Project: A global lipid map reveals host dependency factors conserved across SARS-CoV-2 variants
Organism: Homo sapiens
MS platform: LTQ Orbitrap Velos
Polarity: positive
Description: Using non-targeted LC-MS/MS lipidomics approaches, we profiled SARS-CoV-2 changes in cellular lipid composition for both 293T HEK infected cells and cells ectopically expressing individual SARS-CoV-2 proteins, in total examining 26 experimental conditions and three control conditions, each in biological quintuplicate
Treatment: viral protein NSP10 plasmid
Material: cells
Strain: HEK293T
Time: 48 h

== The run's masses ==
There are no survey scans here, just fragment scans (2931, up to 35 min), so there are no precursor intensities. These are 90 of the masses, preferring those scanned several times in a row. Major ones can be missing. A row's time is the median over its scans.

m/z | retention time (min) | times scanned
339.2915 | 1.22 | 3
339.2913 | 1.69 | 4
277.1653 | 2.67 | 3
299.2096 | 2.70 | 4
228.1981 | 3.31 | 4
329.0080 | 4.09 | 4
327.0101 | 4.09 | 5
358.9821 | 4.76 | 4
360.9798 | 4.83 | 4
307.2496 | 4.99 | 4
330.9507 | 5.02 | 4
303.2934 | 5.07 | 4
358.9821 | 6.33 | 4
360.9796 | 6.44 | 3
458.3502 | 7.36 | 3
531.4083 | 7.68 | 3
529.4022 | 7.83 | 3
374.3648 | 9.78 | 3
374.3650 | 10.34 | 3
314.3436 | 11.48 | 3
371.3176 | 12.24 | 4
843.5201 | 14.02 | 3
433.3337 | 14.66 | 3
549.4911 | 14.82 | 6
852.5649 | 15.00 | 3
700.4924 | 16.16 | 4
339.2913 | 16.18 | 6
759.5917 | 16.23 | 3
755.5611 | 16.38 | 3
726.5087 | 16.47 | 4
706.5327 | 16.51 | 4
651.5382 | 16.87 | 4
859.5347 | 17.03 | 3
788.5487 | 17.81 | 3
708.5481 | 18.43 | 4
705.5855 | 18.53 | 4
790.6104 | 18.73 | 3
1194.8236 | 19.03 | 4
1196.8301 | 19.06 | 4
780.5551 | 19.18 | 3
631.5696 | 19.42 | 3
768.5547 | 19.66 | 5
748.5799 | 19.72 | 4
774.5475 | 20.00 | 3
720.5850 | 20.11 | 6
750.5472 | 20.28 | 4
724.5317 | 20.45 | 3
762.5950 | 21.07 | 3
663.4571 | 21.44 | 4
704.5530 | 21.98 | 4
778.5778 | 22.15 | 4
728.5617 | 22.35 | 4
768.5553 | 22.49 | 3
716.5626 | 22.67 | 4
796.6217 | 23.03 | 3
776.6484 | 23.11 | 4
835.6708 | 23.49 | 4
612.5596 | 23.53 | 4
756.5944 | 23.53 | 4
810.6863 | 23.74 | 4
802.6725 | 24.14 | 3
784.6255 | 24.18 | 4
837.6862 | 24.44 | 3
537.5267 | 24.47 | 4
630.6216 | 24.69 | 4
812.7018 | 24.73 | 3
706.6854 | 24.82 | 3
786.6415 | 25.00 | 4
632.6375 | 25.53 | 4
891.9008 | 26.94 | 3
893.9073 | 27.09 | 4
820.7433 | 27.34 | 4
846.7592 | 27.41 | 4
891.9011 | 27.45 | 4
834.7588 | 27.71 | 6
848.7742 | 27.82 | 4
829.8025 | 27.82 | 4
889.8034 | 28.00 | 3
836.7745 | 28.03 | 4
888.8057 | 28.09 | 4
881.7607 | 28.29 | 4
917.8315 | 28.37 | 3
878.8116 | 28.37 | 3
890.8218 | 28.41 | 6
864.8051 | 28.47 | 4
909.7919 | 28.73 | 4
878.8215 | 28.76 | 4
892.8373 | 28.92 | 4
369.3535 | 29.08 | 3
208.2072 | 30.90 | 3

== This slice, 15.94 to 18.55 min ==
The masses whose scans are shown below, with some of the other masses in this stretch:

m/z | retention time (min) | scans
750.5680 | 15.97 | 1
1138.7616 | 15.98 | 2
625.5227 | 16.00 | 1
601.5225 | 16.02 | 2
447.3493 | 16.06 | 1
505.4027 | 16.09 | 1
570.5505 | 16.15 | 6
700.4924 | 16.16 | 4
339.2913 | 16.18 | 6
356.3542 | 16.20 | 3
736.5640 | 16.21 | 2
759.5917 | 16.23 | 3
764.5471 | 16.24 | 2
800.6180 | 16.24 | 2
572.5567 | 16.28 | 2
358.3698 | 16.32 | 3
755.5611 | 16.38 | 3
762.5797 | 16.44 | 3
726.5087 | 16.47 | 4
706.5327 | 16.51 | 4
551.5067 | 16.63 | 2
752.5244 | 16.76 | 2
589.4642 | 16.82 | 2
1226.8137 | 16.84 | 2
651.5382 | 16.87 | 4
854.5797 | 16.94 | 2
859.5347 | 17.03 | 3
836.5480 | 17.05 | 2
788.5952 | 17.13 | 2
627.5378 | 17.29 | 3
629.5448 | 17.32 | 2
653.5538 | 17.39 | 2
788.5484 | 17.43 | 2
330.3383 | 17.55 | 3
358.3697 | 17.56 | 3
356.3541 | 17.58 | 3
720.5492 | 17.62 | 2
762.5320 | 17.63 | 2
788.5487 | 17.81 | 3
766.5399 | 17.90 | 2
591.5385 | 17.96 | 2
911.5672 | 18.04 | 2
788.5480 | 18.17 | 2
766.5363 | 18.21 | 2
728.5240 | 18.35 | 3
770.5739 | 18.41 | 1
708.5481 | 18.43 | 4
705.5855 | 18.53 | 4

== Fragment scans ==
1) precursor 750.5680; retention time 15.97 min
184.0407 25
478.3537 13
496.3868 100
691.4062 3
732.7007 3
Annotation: Ion formula probably C40H81NO9P+.

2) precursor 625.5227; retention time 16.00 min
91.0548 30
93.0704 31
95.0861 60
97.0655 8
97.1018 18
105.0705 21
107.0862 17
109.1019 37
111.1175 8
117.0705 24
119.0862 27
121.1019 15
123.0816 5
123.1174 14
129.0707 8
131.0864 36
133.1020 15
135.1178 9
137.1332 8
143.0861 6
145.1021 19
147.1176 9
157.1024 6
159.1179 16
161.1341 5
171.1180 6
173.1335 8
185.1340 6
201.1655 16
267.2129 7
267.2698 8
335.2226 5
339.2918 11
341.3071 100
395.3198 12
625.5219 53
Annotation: Ion formula probably C41H69O4+.
Peaks:
625.5219 C41H69O4+ precursor
341.3071 C21H41O3+
339.2918 C21H39O3+
335.2226 C20H31O4+
267.2698 C18H35O+
267.2129 C20H27+
201.1655 C15H21+
185.1340 C14H17+
173.1335 C13H17+
171.1180 C13H15+
161.1341 C12H17+
159.1179 C12H15+
157.1024 C12H13+
147.1176 C11H15+
145.1021 C11H13+
143.0861 C11H11+
137.1332 C10H17+
135.1178 C10H15+
133.1020 C10H13+
131.0864 C10H11+
129.0707 C10H9+
123.1174 C9H15+
123.0816 C8H11O+
121.1019 C9H13+
119.0862 C9H11+
117.0705 C9H9+
111.1175 C8H15+
109.1019 C8H13+
107.0862 C8H11+
105.0705 C8H9+
97.1018 C7H13+
97.0655 C6H9O+
95.0861 C7H11+
93.0704 C7H9+
91.0548 C7H7+

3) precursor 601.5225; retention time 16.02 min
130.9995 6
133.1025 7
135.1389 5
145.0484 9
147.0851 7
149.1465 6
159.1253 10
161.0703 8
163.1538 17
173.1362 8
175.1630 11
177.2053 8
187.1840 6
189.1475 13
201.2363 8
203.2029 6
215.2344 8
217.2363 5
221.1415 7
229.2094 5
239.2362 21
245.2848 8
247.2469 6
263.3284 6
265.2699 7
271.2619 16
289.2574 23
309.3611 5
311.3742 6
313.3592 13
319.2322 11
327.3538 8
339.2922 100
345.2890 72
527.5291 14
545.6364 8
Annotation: Ion formula probably C39H69O4+. Much of the strong signal is not assigned to this ion.

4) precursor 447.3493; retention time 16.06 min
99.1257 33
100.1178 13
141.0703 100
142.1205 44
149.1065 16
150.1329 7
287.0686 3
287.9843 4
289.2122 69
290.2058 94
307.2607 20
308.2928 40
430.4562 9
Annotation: Ion formula probably C28H47O4+. Much of the strong signal is not assigned to this ion.

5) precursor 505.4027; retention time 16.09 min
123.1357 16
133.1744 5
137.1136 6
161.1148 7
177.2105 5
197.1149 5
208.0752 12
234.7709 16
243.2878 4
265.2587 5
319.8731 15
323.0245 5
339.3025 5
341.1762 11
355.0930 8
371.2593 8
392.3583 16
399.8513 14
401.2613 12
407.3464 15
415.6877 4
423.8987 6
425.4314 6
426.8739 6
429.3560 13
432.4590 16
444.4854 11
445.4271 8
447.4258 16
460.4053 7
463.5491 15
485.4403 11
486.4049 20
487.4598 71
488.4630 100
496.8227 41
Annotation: Ion formula probably C30H53N2O4+. This scan alone may not settle the call. Much of the strong signal is not assigned to this ion.

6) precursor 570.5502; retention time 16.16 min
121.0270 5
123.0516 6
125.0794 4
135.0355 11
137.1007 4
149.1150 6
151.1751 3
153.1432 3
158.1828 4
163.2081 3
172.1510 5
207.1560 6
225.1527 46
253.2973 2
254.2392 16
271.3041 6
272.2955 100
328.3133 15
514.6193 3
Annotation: Formula candidates: C35H72NO4+, score 0.14. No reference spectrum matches.

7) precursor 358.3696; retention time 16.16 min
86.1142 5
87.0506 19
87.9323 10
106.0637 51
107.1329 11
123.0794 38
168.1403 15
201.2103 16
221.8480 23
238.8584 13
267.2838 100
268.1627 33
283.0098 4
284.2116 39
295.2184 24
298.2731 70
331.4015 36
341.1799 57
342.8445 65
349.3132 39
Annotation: Ion formula probably C22H48NO2+. Much of the strong signal is not assigned to this ion.

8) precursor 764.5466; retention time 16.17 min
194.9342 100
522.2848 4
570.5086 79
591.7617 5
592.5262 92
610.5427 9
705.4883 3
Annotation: Ion formula probably C40H79NO10P+. This scan alone may not settle the call. Estimated probability 0.69.
Peaks:
610.5427 C37H72NO5+
522.2848 C24H45NO9P+
194.9342 C3O8P+

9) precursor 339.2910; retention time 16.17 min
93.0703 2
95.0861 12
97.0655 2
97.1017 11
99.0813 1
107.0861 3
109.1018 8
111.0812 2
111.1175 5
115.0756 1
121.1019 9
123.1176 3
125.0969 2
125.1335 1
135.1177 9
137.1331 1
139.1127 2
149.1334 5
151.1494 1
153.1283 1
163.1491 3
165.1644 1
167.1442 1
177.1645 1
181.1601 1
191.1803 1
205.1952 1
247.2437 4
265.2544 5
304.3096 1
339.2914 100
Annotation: Likely formula C21H40O4 ([M+H-H2O]+, ion C21H39O3+). Estimated probability 0.84.
Peaks:
339.2914 C21H39O3+ precursor
265.2544 C18H33O+ loss of C3H6O2
247.2437 C18H31+ loss of C3H8O3
191.1803 C14H23+
181.1601 C12H21O+
177.1645 C13H21+
167.1442 C11H19O+
165.1644 C12H21+
163.1491 C12H19+
153.1283 C10H17O+
151.1494 C11H19+
149.1334 C11H17+
139.1127 C9H15O+
137.1331 C10H17+
135.1177 C10H15+
125.1335 C9H17+
125.0969 C8H13O+
123.1176 C9H15+
121.1019 C9H13+
115.0756 C6H11O2+
111.1175 C8H15+
111.0812 C7H11O+
109.1018 C8H13+
107.0861 C8H11+
99.0813 C6H11O+
97.1017 C7H13+
97.0655 C6H9O+
95.0861 C7H11+
93.0703 C7H9+

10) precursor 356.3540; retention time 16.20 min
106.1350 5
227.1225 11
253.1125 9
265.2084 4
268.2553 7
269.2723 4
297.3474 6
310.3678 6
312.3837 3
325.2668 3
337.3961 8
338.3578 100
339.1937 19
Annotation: Ion formula probably C22H46NO2+. Much of the strong signal is not assigned to this ion.

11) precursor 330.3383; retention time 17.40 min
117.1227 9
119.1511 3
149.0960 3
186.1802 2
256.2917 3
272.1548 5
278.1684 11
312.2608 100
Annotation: Ion formula C20H44NO2+; adduct and structure open. This scan alone may not settle the call. Much of the strong signal is not assigned to this ion.

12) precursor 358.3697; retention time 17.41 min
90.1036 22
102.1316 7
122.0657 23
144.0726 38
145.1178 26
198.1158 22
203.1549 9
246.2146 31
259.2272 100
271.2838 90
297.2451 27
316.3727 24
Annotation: Ion formula probably C22H48NO2+. Much of the strong signal is not assigned to this ion.

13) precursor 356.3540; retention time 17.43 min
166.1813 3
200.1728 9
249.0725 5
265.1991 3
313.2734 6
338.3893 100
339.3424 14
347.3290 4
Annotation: Ion formula probably C22H46NO2+. Much of the strong signal is not assigned to this ion.

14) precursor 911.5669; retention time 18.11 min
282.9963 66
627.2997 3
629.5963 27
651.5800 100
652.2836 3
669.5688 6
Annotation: Ion formula probably C47H85NaO13P+. This scan alone may not settle the call.

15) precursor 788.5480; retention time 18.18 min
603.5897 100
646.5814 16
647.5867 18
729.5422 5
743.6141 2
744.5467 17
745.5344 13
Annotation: A weak lead: PS 36:2, C42H78NO10P, [M+H]+. Estimated probability 0.57.
Peaks:
646.5814 C41H76NO4+

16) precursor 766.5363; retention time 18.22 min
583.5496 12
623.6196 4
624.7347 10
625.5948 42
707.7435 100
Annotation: Ion formula C41H78NNaO8P+; adduct and structure open. This scan alone may not settle the call. Much of the strong signal is not assigned to this ion.

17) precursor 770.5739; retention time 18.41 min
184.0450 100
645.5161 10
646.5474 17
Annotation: Ion formula probably C43H81NO8P+. Estimated probability 0.81. Class: Glycerophospholipids.
Peaks:
646.5474 C41H75O3P+•

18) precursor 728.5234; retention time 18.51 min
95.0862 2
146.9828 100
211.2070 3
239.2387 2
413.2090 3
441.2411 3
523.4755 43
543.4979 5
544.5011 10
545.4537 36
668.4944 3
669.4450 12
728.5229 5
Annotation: Likely formula C38H76NO8P ([M+Na]+, ion C38H76NNaO8P+). Estimated probability 0.90. Class: Glycerophospholipids.
Peaks:
728.5229 C38H76NNaO8P+ precursor
523.4755 C33H63O4+
146.9828 C2H5NaO4P+

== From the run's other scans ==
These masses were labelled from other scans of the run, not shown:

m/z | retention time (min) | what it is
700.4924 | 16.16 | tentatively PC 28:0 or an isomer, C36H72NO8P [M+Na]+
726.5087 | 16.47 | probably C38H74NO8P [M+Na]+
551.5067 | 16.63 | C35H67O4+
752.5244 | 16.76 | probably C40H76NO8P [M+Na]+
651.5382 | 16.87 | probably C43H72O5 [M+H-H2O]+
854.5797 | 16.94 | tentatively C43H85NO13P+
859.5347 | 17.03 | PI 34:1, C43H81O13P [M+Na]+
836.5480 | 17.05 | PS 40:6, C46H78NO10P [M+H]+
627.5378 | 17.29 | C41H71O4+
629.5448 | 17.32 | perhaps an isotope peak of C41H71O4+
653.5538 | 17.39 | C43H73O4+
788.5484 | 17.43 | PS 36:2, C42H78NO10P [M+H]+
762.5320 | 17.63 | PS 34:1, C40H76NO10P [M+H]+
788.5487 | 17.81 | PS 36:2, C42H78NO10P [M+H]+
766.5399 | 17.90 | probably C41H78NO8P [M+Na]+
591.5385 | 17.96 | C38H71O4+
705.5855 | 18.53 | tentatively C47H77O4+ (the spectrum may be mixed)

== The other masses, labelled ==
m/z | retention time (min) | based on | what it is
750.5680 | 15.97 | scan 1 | tentatively C40H81NO9P+
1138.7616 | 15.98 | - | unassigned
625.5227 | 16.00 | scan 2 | tentatively C41H69O4+
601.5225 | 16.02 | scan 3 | tentatively C39H69O4+ (the spectrum may be mixed)
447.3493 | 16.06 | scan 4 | tentatively C28H47O4+ (the spectrum may be mixed)
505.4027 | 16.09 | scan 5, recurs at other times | tentatively C30H53N2O4+ (the spectrum may be mixed) (perhaps background, or a peak's tail)
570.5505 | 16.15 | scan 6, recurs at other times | unassigned (perhaps background, or a peak's tail)
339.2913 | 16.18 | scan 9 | probably C21H40O4 [M+H-H2O]+
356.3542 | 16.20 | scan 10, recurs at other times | tentatively C22H46NO2+ (the spectrum may be mixed) (perhaps background, or a peak's tail)
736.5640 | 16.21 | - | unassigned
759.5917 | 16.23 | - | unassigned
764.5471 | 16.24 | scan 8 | tentatively C40H79NO10P+
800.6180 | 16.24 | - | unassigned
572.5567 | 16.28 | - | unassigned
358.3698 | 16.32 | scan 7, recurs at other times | tentatively C22H48NO2+ (the spectrum may be mixed) (perhaps background, or a peak's tail)
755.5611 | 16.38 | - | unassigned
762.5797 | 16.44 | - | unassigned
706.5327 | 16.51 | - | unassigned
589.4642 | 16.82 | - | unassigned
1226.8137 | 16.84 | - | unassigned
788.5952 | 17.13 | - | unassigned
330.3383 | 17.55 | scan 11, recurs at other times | probably C20H44NO2+ (the spectrum may be mixed) (perhaps background, or a peak's tail)
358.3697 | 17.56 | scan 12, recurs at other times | tentatively C22H48NO2+ (the spectrum may be mixed) (perhaps background, or a peak's tail)
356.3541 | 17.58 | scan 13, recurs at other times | tentatively C22H46NO2+ (the spectrum may be mixed) (perhaps background, or a peak's tail)
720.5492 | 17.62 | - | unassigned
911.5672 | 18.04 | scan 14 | tentatively C47H85NaO13P+
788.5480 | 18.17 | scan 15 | tentatively PS 36:2, C42H78NO10P [M+H]+
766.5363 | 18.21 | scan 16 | probably C41H78NNaO8P+ (the spectrum may be mixed)
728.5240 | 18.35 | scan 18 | probably C38H76NO8P [M+Na]+
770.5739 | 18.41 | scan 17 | tentatively C43H81NO8P+
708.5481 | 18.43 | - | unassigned